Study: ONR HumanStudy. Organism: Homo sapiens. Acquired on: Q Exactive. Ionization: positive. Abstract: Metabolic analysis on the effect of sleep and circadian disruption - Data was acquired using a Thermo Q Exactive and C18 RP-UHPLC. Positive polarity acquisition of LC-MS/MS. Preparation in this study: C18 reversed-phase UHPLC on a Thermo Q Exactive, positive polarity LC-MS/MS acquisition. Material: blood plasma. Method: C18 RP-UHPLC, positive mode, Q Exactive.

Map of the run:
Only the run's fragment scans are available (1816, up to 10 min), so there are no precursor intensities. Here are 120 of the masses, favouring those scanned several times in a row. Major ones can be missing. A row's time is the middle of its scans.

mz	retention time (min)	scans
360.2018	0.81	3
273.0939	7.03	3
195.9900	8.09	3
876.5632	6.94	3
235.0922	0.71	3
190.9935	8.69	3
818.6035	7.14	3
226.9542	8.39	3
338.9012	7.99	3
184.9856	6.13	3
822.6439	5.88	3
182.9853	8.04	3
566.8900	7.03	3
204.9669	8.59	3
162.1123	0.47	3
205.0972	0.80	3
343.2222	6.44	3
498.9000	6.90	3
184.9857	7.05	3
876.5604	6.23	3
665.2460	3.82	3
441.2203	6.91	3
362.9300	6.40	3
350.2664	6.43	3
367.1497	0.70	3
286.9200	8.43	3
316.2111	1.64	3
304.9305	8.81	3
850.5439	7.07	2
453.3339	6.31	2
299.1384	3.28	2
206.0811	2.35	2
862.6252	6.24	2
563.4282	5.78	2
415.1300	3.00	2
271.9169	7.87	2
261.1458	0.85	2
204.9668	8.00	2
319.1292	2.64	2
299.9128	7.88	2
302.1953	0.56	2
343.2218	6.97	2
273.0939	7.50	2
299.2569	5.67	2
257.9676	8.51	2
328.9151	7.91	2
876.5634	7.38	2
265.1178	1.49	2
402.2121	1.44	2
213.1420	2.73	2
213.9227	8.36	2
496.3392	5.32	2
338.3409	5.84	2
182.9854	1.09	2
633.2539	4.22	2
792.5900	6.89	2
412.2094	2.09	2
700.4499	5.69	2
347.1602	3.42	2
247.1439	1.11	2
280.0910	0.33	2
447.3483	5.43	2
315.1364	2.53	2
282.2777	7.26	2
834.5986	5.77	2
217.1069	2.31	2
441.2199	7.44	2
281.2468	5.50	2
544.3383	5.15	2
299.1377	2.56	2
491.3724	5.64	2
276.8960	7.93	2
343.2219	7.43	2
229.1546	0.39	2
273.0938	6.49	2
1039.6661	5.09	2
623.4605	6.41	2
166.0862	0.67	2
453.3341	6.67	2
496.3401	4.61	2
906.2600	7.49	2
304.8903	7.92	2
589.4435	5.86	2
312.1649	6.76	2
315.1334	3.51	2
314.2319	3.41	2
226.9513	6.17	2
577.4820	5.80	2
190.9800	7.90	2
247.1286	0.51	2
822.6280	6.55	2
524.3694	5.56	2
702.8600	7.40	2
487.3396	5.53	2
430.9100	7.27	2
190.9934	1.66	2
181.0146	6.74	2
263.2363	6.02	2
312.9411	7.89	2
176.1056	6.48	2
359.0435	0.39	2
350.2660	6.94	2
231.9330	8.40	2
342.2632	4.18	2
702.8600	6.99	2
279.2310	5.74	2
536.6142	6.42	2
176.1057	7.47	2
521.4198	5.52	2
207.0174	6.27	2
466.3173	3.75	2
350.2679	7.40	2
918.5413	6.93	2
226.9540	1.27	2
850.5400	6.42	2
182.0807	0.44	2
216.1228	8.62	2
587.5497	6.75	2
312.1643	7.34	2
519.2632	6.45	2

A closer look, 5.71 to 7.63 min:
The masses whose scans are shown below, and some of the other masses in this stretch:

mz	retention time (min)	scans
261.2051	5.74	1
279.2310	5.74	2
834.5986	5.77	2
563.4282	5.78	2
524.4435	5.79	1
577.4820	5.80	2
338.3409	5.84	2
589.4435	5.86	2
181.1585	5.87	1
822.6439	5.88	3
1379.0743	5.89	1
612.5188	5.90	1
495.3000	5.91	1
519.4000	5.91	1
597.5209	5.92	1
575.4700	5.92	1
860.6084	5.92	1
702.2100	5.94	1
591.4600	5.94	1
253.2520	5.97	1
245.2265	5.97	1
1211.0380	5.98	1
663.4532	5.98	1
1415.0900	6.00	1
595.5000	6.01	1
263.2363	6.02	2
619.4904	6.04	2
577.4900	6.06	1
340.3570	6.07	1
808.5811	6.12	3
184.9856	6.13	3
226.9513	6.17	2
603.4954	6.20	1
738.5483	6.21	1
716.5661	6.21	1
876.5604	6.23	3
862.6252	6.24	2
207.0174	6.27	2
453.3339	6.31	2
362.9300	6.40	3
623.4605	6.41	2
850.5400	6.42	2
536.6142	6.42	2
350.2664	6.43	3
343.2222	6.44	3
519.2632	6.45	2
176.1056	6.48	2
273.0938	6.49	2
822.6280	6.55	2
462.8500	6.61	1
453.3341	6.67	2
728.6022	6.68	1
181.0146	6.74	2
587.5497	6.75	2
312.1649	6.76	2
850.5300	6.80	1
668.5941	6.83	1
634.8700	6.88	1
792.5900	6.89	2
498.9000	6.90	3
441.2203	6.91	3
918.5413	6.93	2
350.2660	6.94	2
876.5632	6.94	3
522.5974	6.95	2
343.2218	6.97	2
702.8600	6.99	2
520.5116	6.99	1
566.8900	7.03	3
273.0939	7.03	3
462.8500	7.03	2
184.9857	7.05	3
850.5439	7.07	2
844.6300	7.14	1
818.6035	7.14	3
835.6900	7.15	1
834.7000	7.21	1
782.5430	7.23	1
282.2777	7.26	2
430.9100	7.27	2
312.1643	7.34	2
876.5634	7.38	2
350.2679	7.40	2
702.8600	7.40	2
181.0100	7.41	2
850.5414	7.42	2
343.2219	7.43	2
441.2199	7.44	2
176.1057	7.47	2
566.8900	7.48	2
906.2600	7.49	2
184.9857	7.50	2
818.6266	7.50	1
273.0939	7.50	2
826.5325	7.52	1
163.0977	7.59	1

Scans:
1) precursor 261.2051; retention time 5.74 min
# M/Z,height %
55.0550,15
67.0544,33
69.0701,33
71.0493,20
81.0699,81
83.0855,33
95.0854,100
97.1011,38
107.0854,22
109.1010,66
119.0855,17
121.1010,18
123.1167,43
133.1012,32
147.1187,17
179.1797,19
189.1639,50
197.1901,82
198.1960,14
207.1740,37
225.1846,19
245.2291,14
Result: Likely formula C14H28O4 ([M+H]+, ion C14H29O4+). (p = 1.00).
Peaks:
- m/z 55.0550 C4H7+
- m/z 67.0544 C5H7+
- m/z 69.0701 C5H9+
- m/z 71.0493 C4H7O+
- m/z 81.0699 C6H9+
- m/z 83.0855 C6H11+
- m/z 95.0854 C7H11+
- m/z 97.1011 C7H13+
- m/z 107.0854 C8H11+
- m/z 109.1010 C8H13+
- m/z 119.0855 C9H11+
- m/z 121.1010 C9H13+
- m/z 123.1167 C9H15+
- m/z 133.1012 C10H13+
- m/z 179.1797 C13H23+
- m/z 189.1639 C14H21+
- m/z 197.1901 C13H25O+
- m/z 207.1740 C14H23O+
- m/z 225.1846 C14H25O2+
Structure candidates for C14H28O4 [M+H]+, most likely first:
- 0.43 2,14-dihydroxytetradecanoic acid, O=C(O)C(O)CCCCCCCCCCCCO
- 0.57 something else

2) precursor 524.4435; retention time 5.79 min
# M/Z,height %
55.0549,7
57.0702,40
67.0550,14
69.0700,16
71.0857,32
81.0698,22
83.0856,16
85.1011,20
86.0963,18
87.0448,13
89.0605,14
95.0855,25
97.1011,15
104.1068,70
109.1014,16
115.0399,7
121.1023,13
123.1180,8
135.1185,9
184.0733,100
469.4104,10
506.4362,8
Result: By mass alone: 109.1014 C8H13+, 104.1068 C5H14NO+, 97.1011 C7H13+, 95.0855 C7H11+, 89.0605 C4H9O2+, 87.0448 C4H7O2+, 86.0963 C5H12N+, 85.1011 C6H13+, 83.0856 C6H11+, 81.0698 C6H9+, 71.0857 C5H11+, 69.0700 C5H9+, 67.0550 C5H7+, 57.0702 C4H9+, 55.0549 C4H7+. Candidate ion formulas, none certain: C28H63NO5P+ 0.09. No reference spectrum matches.

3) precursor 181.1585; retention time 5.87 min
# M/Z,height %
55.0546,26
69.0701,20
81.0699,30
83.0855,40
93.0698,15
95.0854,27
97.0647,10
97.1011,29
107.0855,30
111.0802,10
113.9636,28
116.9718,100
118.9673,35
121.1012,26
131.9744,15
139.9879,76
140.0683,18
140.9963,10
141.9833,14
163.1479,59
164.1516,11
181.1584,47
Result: Composition C12H21O+; not identified further. (p = 1.00).
Peaks:
- m/z 55.0546 C4H7+
- m/z 69.0701 C5H9+
- m/z 81.0699 C6H9+
- m/z 83.0855 C6H11+
- m/z 93.0698 C7H9+
- m/z 95.0854 C7H11+
- m/z 97.0647 C6H9O+
- m/z 97.1011 C7H13+
- m/z 107.0855 C8H11+
- m/z 111.0802 C7H11O+
- m/z 121.1012 C9H13+
- m/z 163.1479 C12H19+
- m/z 181.1584 precursor

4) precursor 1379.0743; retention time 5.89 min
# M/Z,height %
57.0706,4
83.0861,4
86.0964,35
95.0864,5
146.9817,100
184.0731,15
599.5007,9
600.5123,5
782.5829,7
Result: By mass alone: 95.0864 C7H11+, 86.0964 C5H12N+. Formula: undetermined. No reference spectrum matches.

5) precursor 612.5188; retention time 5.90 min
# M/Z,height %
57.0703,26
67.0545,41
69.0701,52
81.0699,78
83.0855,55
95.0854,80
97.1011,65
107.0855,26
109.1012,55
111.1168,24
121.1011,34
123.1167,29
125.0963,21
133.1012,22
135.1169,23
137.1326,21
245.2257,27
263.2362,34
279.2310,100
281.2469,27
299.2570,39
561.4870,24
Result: Likely the lipid FA 36:3;O4 (C36H66O6, [M+NH4]+). (p = 0.80).
Peaks:
- m/z 57.0703 C4H9+
- m/z 67.0545 C5H7+
- m/z 69.0701 C5H9+
- m/z 81.0699 C6H9+
- m/z 83.0855 C6H11+
- m/z 95.0854 C7H11+
- m/z 97.1011 C7H13+
- m/z 107.0855 C8H11+
- m/z 109.1012 C8H13+
- m/z 111.1168 C8H15+
- m/z 121.1011 C9H13+
- m/z 123.1167 C9H15+
- m/z 125.0963 C8H13O+
- m/z 133.1012 C10H13+
- m/z 135.1169 C10H15+
- m/z 137.1326 C10H17+
- m/z 245.2257 C18H29+
- m/z 263.2362 C18H31O+
- m/z 279.2310 C18H31O2+
- m/z 281.2469 C18H33O2+
- m/z 299.2570 C18H35O3+

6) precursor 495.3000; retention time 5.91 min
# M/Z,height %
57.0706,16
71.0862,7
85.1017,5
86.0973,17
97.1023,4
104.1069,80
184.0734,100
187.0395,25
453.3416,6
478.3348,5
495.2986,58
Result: By mass alone: 104.1069 C5H14NO+, 86.0973 C5H12N+, 71.0862 C5H11+, 57.0706 C4H9+. Formula: undetermined. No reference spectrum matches.

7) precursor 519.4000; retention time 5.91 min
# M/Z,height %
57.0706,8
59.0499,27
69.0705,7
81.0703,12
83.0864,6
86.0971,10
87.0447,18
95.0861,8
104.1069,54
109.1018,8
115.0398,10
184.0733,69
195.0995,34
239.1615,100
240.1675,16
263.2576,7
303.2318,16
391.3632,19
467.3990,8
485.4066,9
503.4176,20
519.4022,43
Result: By mass alone: 115.0398 C5H7O3+, 109.1018 C8H13+, 104.1069 C5H14NO+, 95.0861 C7H11+, 87.0447 C4H7O2+, 86.0971 C5H12N+, 83.0864 C6H11+, 81.0703 C6H9+, 69.0705 C5H9+, 59.0499 C3H7O+, 57.0706 C4H9+. Formula: undetermined. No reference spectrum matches.

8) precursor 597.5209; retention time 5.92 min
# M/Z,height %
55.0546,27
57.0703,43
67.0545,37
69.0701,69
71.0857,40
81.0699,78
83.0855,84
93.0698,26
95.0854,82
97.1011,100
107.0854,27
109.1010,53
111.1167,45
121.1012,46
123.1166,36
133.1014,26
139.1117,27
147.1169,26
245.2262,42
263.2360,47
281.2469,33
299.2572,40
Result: By mass alone: 147.1169 C11H15+, 133.1014 C10H13+, 123.1166 C9H15+, 121.1012 C9H13+, 111.1167 C8H15+, 109.1010 C8H13+, 107.0854 C8H11+, 97.1011 C7H13+, 95.0854 C7H11+, 93.0698 C7H9+, 83.0855 C6H11+, 81.0699 C6H9+, 71.0857 C5H11+, 69.0701 C5H9+, 67.0545 C5H7+, 57.0703 C4H9+, 55.0546 C4H7+. Candidate ion formulas, none certain: C35H69N2O5+ 0.43; C40H69O3+ 0.20. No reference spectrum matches.

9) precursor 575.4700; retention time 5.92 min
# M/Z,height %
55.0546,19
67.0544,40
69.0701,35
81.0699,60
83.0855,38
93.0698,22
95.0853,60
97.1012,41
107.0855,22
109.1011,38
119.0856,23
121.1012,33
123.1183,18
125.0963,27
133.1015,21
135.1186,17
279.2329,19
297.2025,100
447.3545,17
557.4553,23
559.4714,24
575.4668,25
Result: Best ion formula, uncertain: C36H63O5+. A better scan would help confirm this. (p = 0.75).
Peaks:
- m/z 55.0546 C4H7+
- m/z 67.0544 C5H7+
- m/z 69.0701 C5H9+
- m/z 81.0699 C6H9+
- m/z 83.0855 C6H11+
- m/z 93.0698 C7H9+
- m/z 95.0853 C7H11+
- m/z 97.1012 C7H13+
- m/z 107.0855 C8H11+
- m/z 109.1011 C8H13+
- m/z 119.0856 C9H11+
- m/z 121.1012 C9H13+
- m/z 125.0963 C8H13O+
- m/z 133.1015 C10H13+
- m/z 279.2329 C18H31O2+
- m/z 557.4553 C36H61O4+
- m/z 575.4668 precursor

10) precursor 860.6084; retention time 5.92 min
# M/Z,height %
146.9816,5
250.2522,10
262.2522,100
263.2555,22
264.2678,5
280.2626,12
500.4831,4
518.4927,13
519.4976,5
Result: A weak lead: Hex2Cer 34:2;O2, C46H85NO13, [M+H]+. (p = 0.76).
Peaks:
- m/z 250.2522 C17H32N+
- m/z 262.2522 C18H32N+
- m/z 264.2678 C18H34N+
- m/z 280.2626 C18H34NO+
- m/z 500.4831 C34H62NO+
- m/z 518.4927 C34H64NO2+

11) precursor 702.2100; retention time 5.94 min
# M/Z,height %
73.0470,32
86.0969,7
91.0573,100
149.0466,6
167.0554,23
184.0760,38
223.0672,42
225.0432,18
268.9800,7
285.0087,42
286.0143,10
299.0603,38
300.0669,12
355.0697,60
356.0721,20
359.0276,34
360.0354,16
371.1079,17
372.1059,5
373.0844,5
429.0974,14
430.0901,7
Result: Likely siloxane background ion. (p = 0.95)

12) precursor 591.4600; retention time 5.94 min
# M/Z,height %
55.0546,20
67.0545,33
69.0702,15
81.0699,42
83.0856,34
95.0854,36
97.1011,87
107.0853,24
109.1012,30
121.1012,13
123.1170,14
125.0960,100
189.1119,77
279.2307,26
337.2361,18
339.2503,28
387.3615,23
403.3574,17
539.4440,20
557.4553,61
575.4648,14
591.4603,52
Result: Candidate ion formulas, none certain: C36H63O6+ 0.51. The first would be C36H62O6 as [M+H]+. If C36H63O6+: fragments: 403.3574 C27H47O2+, 387.3615 C27H47O+, 337.2361 C20H33O4+, 279.2307 C18H31O2+, 189.1119 C9H17O4+, 125.0960 C8H13O+, 123.1170 C9H15+, 121.1012 C9H13+, 109.1012 C8H13+, 107.0853 C8H11+, 97.1011 C7H13+, 95.0854 C7H11+, 83.0856 C6H11+, 81.0699 C6H9+, 69.0702 C5H9+, 67.0545 C5H7+, 55.0546 C4H7+. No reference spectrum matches.

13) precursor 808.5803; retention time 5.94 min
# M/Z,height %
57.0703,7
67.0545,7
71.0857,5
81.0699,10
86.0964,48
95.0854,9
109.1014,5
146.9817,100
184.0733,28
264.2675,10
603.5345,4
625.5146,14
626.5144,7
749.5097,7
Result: Likely formula C44H84NO8P ([M+Na]+, ion C44H84NNaO8P+). (p = 0.73). Class: Glycerophospholipids.
Peaks:
- m/z 57.0703 C4H9+
- m/z 67.0545 C5H7+
- m/z 71.0857 C5H11+
- m/z 81.0699 C6H9+
- m/z 86.0964 C5H12N+
- m/z 95.0854 C7H11+
- m/z 109.1014 C8H13+
- m/z 146.9817 C2H5NaO4P+
- m/z 749.5097 C41H75NaO8P+

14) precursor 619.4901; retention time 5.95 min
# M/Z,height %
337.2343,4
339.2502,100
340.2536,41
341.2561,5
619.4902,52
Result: Best ion formula, uncertain: C36H68NaO6+. (p = 0.61).
Peaks:
- m/z 337.2343 C18H34NaO4+
- m/z 339.2502 C18H36NaO4+
- m/z 619.4902 precursor

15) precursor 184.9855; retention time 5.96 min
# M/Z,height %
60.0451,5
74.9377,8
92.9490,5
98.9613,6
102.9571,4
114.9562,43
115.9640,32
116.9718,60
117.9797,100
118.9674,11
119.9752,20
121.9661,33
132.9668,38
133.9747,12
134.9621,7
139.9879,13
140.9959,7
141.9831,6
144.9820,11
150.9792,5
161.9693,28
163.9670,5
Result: Likely inorganic or metal-containing ion. (p = 0.80)

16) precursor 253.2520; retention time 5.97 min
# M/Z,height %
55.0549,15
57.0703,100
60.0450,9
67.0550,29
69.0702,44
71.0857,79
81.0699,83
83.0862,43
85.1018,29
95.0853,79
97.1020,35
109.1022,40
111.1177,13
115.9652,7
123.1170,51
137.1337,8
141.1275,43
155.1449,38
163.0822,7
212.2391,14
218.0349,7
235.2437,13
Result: Composition C17H33O+; not identified further. (p = 1.00). Class: Fatty Acyls.
Peaks:
- m/z 55.0549 C4H7+
- m/z 57.0703 C4H9+
- m/z 67.0550 C5H7+
- m/z 69.0702 C5H9+
- m/z 71.0857 C5H11+
- m/z 81.0699 C6H9+
- m/z 83.0862 C6H11+
- m/z 85.1018 C6H13+
- m/z 95.0853 C7H11+
- m/z 97.1020 C7H13+
- m/z 109.1022 C8H13+
- m/z 111.1177 C8H15+
- m/z 123.1170 C9H15+
- m/z 141.1275 C9H17O+

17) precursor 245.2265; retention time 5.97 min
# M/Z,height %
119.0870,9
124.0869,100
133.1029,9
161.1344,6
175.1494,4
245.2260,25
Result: Best ion formula, uncertain: C18H29+. This ion alone may not settle the call. Much of the strong signal is not assigned to this ion.

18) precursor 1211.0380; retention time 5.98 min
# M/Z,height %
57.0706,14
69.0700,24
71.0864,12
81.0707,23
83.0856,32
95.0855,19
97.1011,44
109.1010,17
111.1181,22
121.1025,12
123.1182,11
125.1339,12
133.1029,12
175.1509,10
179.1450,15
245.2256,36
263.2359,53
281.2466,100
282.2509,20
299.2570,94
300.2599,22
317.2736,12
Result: By mass alone: 109.1010 C8H13+, 97.1011 C7H13+, 95.0855 C7H11+, 83.0856 C6H11+, 81.0707 C6H9+, 71.0864 C5H11+, 69.0700 C5H9+, 57.0706 C4H9+. Formula: undetermined. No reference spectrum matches.

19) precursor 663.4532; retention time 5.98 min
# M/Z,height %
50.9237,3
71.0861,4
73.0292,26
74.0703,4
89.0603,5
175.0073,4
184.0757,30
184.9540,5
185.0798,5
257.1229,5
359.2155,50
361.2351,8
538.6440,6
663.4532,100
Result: By mass alone: 89.0603 C4H9O2+, 74.0703 C2H8N3+, 73.0292 C3H5O2+, 71.0861 C5H11+. Formula: undetermined. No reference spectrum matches.

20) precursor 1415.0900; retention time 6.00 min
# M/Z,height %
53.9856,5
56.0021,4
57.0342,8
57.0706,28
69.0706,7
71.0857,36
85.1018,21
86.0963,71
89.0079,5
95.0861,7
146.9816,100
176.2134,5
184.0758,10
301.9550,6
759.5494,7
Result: By mass alone: 95.0861 C7H11+, 86.0963 C5H12N+, 85.1018 C6H13+, 71.0857 C5H11+, 69.0706 C5H9+, 57.0706 C4H9+, 57.0342 C3H5O+. Formula: undetermined. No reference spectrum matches.

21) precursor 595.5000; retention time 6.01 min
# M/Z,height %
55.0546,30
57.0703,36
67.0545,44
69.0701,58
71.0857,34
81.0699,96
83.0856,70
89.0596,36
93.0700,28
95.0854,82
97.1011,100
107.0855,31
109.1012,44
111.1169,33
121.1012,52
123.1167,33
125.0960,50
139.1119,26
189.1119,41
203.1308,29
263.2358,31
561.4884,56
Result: By mass alone: 123.1167 C9H15+, 121.1012 C9H13+, 111.1169 C8H15+, 109.1012 C8H13+, 107.0855 C8H11+, 97.1011 C7H13+, 95.0854 C7H11+, 93.0700 C7H9+, 89.0596 C4H9O2+, 83.0856 C6H11+, 81.0699 C6H9+, 71.0857 C5H11+, 69.0701 C5H9+, 67.0545 C5H7+, 57.0703 C4H9+, 55.0546 C4H7+. Formula: undetermined. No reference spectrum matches.

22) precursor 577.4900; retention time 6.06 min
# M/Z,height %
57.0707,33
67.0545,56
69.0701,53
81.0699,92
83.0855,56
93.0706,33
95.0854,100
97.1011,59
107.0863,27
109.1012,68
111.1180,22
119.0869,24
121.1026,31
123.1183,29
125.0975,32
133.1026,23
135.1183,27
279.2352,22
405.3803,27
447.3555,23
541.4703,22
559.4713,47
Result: Neutral losses: 2 H2O to 541.4703. By mass alone: 109.1012 C8H13+, 107.0863 C8H11+, 97.1011 C7H13+, 95.0854 C7H11+, 93.0706 C7H9+, 83.0855 C6H11+, 81.0699 C6H9+, 69.0701 C5H9+, 67.0545 C5H7+, 57.0707 C4H9+. Formula: undetermined. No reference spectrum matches.

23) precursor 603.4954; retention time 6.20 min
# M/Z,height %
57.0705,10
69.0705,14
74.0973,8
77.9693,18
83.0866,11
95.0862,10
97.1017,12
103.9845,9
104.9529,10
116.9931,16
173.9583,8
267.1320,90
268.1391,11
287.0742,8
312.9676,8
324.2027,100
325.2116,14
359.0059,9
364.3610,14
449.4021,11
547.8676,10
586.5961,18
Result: By mass alone: 97.1017 C7H13+, 95.0862 C7H11+, 83.0866 C6H11+, 74.0973 C4H12N+, 69.0705 C5H9+, 57.0705 C4H9+. Formula: undetermined. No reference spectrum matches.

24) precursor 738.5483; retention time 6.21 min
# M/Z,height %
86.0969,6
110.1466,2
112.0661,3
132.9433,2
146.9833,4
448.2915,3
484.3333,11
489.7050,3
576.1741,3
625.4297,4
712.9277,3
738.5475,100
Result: Lipid HexCer 34:1;O3 (C40H77NO9, [M+Na]+); chains and positions are not fixed. This ion alone may not settle the call. (p = 0.91).
Peaks:
- m/z 86.0969 C5H12N+
- m/z 448.2915 C22H42NO8+
- m/z 625.4297 C33H62NaO9+
- m/z 738.5475 precursor

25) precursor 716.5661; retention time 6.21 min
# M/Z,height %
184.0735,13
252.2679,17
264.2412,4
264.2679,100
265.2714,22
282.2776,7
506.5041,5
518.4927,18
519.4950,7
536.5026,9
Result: Comes out with scan 24, and together they fit one molecule, C40H77NO9, as [M+Na]+ there and [M+H]+ here. Likely the lipid HexCer 34:1;O3 (C40H77NO9, [M+H]+). (p = 0.72).
Peaks:
- m/z 252.2679 C17H34N+
- m/z 264.2679 C18H34N+
- m/z 282.2776 C18H36NO+
- m/z 518.4927 C34H64NO2+
- m/z 536.5026 C34H66NO3+

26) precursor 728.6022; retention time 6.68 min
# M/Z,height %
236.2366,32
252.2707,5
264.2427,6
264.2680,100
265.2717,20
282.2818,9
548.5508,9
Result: hexosylceramide; HexCer 36:1;O2; C42H81NO8; [M+H]+. Only the total of carbons and double bonds is known.
Peaks:
- m/z 236.2366 C16H30N+
- m/z 264.2680 C18H34N+

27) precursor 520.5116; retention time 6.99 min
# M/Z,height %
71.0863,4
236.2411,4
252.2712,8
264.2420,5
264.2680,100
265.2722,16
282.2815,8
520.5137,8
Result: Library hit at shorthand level: Cer 18:1;O2/16:0 | C34H67NO3 | [M+H-H2O]+. Double-bond positions are not determined. (ceramide).
Peaks:
- m/z 71.0863 C5H11+
- m/z 264.2680 C18H34N+
- m/z 520.5137 precursor

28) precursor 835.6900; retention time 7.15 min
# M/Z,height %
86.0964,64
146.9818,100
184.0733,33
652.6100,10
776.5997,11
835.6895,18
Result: Best ion formula, uncertain: C46H96N2O8P+.

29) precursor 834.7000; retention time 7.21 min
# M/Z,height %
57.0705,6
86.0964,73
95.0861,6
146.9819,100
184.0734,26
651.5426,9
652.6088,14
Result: By mass alone: 95.0861 C7H11+, 86.0964 C5H12N+, 57.0705 C4H9+. Formula: undetermined. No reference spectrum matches.

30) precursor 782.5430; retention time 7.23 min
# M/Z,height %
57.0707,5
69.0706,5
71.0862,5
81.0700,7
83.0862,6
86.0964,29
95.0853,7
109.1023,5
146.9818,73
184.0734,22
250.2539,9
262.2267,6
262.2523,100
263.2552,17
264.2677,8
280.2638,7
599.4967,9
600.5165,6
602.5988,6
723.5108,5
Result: By mass alone: 95.0853 C7H11+, 86.0964 C5H12N+, 83.0862 C6H11+, 81.0700 C6H9+, 57.0707 C4H9+. Formula: undetermined. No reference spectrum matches.

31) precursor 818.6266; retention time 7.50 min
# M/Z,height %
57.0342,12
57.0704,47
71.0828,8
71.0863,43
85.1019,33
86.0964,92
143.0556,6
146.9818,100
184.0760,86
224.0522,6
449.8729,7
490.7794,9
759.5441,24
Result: By mass alone: 86.0964 C5H12N+, 85.1019 C6H13+, 71.0863 C5H11+, 57.0704 C4H9+, 57.0342 C3H5O+. Formula: undetermined. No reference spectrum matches.

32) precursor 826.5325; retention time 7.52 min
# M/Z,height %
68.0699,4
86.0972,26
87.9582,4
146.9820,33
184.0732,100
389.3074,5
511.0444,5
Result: Composition C46H78NNaO8P+; not identified further. (p = 0.90). Class: Glycerophospholipids. This ion alone may not settle the call.
Peaks:
- m/z 86.0972 C5H12N+
- m/z 146.9820 C2H5NaO4P+

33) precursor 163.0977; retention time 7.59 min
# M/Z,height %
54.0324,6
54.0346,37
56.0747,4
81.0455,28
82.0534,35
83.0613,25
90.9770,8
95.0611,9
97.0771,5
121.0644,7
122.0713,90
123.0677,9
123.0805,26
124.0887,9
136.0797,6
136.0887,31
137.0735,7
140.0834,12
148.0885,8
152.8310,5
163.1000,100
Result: Candidate ion formulas, none certain: C8H11N4+ 0.51. If C8H11N4+: peaks explained: 122.0713 C6H8N3+, 97.0771 C5H9N2+, 95.0611 C5H7N2+, 83.0613 C4H7N2+, 81.0455 C4H5N2+, 54.0346 C3H4N+. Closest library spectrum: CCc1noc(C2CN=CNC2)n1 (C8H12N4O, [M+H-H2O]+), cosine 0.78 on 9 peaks; too weak to name it.

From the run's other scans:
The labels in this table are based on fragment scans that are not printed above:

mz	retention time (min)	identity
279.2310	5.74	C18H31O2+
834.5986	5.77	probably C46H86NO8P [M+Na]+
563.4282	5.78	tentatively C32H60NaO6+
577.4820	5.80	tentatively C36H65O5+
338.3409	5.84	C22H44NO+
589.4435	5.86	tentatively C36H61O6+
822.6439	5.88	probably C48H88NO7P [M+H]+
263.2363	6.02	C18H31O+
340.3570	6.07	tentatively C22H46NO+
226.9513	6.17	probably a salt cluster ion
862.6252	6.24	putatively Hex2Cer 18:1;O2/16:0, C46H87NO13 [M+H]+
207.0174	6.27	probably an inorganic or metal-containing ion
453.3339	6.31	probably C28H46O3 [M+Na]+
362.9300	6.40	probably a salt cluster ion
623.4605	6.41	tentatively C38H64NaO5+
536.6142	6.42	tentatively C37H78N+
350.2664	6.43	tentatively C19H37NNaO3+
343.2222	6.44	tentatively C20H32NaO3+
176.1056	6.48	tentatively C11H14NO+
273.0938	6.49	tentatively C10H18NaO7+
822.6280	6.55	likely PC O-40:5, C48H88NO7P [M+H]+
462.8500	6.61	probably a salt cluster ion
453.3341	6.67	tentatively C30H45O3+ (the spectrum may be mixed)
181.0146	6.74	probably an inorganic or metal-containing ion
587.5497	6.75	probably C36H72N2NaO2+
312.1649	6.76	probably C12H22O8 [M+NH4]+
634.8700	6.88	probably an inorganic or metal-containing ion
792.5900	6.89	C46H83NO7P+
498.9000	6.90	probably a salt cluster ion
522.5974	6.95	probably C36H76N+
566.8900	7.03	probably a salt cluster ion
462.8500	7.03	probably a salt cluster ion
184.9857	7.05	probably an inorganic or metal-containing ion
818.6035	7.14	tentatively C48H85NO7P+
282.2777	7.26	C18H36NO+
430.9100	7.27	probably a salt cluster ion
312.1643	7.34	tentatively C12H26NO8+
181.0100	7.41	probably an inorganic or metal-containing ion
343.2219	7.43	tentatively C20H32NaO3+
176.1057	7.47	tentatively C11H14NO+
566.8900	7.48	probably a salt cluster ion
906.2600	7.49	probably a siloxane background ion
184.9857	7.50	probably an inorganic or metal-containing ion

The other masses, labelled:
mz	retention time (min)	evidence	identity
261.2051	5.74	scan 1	probably C14H28O4 [M+H]+
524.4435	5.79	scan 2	no label
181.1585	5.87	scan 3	C12H21O+
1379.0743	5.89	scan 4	no label
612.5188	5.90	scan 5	likely FA 36:3;O4, C36H66O6 [M+NH4]+
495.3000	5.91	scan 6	no label
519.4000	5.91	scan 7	no label
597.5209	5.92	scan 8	no label
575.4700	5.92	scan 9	tentatively C36H63O5+
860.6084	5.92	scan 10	tentatively Hex2Cer 34:2;O2, C46H85NO13 [M+H]+
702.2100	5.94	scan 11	probably a siloxane background ion
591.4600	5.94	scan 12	no label
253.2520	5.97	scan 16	C17H33O+
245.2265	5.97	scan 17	tentatively C18H29+ (the spectrum may be mixed)
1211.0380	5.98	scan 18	no label
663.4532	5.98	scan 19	no label
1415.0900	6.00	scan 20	no label
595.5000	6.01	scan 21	no label
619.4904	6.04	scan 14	tentatively C36H68NaO6+
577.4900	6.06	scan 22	no label
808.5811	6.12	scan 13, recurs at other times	probably C44H84NO8P [M+Na]+ (perhaps background, or a peak's tail)
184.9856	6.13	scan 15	probably an inorganic or metal-containing ion
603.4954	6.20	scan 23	no label
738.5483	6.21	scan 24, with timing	probably [M+Na]+ of the molecule that gives 716.5661 (likely HexCer 34:1;O3)
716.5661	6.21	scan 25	likely HexCer 34:1;O3, C40H77NO9 [M+H]+
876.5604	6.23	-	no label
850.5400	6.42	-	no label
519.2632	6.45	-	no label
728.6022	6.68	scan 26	HexCer 36:1;O2, C42H81NO8 [M+H]+
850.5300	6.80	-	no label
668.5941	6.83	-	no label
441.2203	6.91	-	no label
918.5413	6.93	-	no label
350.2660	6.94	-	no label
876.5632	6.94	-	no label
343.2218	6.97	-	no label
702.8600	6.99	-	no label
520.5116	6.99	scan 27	putatively Cer 18:1;O2/16:0, C34H67NO3 [M+H-H2O]+
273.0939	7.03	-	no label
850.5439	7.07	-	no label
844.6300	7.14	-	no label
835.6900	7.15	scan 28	tentatively C46H96N2O8P+
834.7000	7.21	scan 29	no label
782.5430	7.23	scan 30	no label
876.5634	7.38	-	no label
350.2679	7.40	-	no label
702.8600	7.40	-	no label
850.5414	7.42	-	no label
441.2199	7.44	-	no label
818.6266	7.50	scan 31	no label
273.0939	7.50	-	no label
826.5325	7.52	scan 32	probably C46H78NNaO8P+
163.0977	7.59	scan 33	no label

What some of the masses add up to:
- At 6.21 min, 2 masses probably come from one molecule, likely HexCer 34:1;O3 (C40H77NO9): 716.5661 [M+H]+ and 738.5483 [M+Na]+.